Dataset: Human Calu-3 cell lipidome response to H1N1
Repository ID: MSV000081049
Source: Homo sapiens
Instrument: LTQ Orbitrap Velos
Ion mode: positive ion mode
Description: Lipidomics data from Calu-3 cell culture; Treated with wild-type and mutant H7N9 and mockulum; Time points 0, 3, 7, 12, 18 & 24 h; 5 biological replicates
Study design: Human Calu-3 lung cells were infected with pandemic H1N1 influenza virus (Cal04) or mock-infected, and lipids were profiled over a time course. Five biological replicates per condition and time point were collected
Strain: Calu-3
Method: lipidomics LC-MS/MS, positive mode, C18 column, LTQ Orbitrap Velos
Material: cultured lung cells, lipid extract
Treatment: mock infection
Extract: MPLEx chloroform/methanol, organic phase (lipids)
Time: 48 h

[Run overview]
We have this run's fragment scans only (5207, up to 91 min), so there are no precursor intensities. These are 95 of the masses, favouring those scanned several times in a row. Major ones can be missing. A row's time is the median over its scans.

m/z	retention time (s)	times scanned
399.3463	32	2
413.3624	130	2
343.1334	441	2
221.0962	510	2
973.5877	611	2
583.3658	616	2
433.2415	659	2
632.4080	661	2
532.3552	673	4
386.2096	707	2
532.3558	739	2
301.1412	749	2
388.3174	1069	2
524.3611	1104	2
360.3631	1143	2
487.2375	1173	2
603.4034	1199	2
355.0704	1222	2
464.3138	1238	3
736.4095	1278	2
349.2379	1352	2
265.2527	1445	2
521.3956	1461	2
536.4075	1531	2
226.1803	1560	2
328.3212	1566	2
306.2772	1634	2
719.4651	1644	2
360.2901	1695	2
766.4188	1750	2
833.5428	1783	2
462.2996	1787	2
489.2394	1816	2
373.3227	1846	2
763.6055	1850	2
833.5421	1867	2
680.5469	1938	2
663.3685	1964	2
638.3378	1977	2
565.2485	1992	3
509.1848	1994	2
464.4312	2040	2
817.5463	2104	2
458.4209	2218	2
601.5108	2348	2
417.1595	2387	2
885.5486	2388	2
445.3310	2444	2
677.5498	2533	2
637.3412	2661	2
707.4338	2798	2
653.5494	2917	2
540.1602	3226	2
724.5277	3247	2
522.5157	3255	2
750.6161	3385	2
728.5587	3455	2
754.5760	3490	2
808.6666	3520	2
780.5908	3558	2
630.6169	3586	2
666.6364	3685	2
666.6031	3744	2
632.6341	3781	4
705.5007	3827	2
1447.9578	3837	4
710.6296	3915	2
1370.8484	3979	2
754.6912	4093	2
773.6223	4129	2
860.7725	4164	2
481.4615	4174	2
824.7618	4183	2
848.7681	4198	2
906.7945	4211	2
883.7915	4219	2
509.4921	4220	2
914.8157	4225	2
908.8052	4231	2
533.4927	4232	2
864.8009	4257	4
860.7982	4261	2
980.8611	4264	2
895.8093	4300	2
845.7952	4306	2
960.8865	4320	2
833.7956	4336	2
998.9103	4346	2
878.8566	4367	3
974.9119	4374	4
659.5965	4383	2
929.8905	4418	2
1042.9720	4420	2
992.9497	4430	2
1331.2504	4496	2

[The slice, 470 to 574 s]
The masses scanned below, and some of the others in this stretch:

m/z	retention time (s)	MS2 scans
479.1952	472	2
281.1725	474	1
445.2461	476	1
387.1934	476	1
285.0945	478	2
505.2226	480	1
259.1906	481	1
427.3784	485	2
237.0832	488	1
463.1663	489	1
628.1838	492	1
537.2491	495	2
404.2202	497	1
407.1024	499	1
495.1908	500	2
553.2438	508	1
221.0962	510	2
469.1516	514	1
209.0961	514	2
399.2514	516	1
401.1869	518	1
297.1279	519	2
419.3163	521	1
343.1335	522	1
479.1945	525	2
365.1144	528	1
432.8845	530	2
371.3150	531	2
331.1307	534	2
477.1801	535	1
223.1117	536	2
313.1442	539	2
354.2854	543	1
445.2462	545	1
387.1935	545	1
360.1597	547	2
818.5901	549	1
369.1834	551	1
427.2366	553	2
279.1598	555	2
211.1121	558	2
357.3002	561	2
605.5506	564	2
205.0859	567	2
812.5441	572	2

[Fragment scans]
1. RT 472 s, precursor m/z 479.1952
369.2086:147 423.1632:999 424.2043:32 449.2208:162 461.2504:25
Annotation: No formula scored well. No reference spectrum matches.

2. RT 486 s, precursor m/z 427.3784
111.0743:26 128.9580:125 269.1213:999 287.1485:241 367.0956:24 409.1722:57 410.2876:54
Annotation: Ion formula C26H51O4+; adduct and structure open. A better scan would help confirm this. Much of the strong signal is not assigned to this ion.

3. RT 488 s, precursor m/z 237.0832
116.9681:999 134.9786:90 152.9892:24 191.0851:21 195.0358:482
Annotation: Likely inorganic or metal-containing ion. (p = 0.93)

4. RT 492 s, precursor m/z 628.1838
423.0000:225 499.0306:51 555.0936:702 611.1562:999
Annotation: Precursor loses NH3 to 611.1562. Ranked ion formulas (unconfirmed): C22H34N3O18+, score 0.73; C34H30NO11+, score 0.17. If C22H34N3O18+: peaks explained: 611.1562 C22H31N2O18+, 555.0936 C18H23N2O18+, 499.0306 C14H15N2O18+, 423.0000 C8H11N2O18+. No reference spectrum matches.

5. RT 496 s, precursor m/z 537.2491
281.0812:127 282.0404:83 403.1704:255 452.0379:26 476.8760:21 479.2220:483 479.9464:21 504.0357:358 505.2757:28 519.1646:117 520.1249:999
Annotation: Likely siloxane background ion. A better scan would help confirm this. (p = 0.93)

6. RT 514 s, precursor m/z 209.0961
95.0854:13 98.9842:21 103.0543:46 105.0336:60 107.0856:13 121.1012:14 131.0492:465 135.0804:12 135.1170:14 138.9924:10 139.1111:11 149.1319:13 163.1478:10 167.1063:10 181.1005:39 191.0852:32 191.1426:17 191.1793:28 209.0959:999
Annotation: [M+H]+ of C15H12O; best candidate, uncertain: Chalcone, O=C(C=Cc1ccccc1)c1ccccc1. (p = 0.50). Class: Linear 1,3-diarylpropanoids.
Possible structures for C15H12O [M+H]+ (probability): Chalcone, O=C(C=Cc1ccccc1)c1ccccc1 (50%); something else (50%)
Assigned peaks: 209.0959 = C15H13O+ (precursor); 191.0852 = C15H11+ (loss of H2O); 181.1005 = C14H13+ (loss of CO); 131.0492 = C9H7O+ (loss of C6H6); 105.0336 = C7H5O+; 103.0543 = C8H7+

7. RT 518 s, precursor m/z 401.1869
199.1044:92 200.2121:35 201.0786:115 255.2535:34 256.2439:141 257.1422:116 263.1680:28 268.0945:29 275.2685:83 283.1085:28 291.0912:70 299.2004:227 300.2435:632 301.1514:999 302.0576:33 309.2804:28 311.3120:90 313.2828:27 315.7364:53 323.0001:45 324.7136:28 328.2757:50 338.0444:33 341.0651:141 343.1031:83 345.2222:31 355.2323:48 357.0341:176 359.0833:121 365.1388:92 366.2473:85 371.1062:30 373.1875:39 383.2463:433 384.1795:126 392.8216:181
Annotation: Best ion formula, uncertain: C25H25N2O3+. A better scan would help confirm this. Much of the strong signal is not assigned to this ion.

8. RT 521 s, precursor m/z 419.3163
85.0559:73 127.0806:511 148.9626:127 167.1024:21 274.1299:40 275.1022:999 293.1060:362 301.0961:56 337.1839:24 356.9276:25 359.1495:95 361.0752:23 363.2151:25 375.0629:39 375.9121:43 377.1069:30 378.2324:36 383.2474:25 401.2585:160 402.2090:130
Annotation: Best ion formula, uncertain: C26H43O4+. A better scan would help confirm this. Much of the strong signal is not assigned to this ion.

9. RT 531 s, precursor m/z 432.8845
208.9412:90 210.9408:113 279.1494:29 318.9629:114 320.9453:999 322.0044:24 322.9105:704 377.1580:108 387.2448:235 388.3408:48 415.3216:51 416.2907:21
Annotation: Likely inorganic or metal-containing ion. A better scan would help confirm this. (p = 0.78)

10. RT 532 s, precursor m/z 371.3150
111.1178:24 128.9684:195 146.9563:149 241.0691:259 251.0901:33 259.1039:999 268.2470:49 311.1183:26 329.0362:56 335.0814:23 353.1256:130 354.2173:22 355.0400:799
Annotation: Ion formula C22H43O4+; adduct and structure open. A better scan would help confirm this. Much of the strong signal is not assigned to this ion.

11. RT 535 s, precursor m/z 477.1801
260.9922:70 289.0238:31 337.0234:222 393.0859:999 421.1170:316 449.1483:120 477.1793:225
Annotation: Precursor loses C2H4 to 449.1483, C4H8 to 421.1170. Ranked ion formulas (unconfirmed): C22H29N4O6S+, score 0.21. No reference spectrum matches.

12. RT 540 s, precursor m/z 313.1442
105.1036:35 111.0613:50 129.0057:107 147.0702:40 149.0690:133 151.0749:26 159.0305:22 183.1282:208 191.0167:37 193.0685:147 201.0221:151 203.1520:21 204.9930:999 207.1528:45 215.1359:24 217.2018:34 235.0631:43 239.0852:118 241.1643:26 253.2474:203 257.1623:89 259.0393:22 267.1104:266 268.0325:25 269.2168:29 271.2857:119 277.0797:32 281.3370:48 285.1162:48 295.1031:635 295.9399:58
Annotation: Best ion formula, uncertain: C19H21O4+. A better scan would help confirm this. Much of the strong signal is not assigned to this ion.

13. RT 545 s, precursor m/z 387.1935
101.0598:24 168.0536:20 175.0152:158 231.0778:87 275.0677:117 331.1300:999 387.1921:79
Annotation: Best ion formula, uncertain: C21H27N2O5+. A better scan would help confirm this. (p = 0.66).
Assigned peaks: 387.1921 = C21H27N2O5+ (precursor); 331.1300 = C17H19N2O5+ (loss of C4H8)

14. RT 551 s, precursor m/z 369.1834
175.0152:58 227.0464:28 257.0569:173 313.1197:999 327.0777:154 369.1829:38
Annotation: Best ion formula, uncertain: C21H25N2O4+. (p = 0.73).
Assigned peaks: 369.1829 = C21H25N2O4+ (precursor); 313.1197 = C17H17N2O4+ (loss of C4H8); 257.0569 = C13H9N2O4+

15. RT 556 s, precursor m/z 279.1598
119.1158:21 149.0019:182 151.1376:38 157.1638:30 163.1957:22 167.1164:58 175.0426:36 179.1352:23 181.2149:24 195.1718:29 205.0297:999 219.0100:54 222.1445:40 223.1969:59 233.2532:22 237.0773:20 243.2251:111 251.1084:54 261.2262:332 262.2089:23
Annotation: Best ion formula, uncertain: C16H23O4+. A better scan would help confirm this. Much of the strong signal is not assigned to this ion.

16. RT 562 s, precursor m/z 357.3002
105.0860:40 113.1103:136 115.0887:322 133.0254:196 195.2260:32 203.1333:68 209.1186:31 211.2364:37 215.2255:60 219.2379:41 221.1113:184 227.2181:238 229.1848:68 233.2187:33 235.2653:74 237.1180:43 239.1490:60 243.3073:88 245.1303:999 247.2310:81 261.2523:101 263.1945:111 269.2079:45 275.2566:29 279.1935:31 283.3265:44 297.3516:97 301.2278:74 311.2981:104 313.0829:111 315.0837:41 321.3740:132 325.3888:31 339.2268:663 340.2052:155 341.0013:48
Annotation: Ion formula C21H41O4+; adduct and structure open. A better scan would help confirm this. Much of the strong signal is not assigned to this ion.

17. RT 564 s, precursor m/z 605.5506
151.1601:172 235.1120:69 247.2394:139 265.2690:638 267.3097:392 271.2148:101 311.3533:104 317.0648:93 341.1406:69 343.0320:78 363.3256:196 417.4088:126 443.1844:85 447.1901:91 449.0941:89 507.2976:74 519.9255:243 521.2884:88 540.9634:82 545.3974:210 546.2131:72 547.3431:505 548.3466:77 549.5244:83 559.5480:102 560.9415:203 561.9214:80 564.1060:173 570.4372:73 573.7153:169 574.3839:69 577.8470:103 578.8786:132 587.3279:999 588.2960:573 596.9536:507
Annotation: Ion formula C39H73O4+; adduct and structure open. A better scan would help confirm this.

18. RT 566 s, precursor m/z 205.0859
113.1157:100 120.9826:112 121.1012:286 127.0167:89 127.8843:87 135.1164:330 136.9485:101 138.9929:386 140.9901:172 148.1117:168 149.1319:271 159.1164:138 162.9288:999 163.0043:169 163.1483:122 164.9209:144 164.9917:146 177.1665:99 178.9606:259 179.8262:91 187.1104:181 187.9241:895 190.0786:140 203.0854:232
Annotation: No formula scored well. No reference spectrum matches.

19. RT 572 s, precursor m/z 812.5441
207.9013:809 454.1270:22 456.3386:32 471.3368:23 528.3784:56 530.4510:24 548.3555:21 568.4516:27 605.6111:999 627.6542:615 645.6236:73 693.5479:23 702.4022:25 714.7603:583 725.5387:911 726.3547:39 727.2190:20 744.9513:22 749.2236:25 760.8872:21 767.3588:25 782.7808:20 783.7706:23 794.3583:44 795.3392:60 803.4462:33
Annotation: Best ion formula, uncertain: C44H79NO10P+.

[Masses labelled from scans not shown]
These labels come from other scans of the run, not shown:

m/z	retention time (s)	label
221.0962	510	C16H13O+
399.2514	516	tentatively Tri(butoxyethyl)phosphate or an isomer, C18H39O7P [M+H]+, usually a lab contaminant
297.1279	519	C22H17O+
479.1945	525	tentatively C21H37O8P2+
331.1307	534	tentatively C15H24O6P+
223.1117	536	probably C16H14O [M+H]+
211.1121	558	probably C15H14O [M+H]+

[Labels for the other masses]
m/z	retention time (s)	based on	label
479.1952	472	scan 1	no label
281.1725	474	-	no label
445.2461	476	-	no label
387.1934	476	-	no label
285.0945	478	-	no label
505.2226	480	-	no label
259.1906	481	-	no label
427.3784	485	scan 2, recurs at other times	probably C26H51O4+ (the spectrum may be mixed) (perhaps background, or a peak's tail)
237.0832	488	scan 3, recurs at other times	probably an inorganic or metal-containing ion (perhaps background, or a peak's tail)
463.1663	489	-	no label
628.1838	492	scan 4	no label
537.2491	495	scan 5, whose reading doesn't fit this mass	no label
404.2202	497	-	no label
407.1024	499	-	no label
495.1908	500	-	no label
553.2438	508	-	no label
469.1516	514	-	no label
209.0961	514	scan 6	tentatively Chalcone, C15H12O [M+H]+
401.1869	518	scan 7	tentatively C25H25N2O3+ (the spectrum may be mixed)
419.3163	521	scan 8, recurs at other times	tentatively C26H43O4+ (the spectrum may be mixed) (perhaps background, or a peak's tail)
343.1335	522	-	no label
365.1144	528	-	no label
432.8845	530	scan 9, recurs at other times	probably an inorganic or metal-containing ion (perhaps background, or a peak's tail)
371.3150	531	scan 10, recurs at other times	probably C22H43O4+ (the spectrum may be mixed) (perhaps background, or a peak's tail)
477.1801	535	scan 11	no label
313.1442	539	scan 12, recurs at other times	tentatively C19H21O4+ (the spectrum may be mixed) (perhaps background, or a peak's tail)
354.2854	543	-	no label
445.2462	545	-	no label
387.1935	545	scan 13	tentatively C21H27N2O5+
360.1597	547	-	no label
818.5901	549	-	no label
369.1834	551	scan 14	tentatively C21H25N2O4+
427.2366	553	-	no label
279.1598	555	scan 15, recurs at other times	tentatively C16H23O4+ (the spectrum may be mixed) (perhaps background, or a peak's tail)
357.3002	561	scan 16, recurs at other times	probably C21H41O4+ (the spectrum may be mixed) (perhaps background, or a peak's tail)
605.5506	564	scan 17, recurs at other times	probably C39H73O4+ (perhaps background, or a peak's tail)
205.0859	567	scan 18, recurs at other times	no label (perhaps background, or a peak's tail)
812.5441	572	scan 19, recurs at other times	tentatively C44H79NO10P+ (perhaps background, or a peak's tail)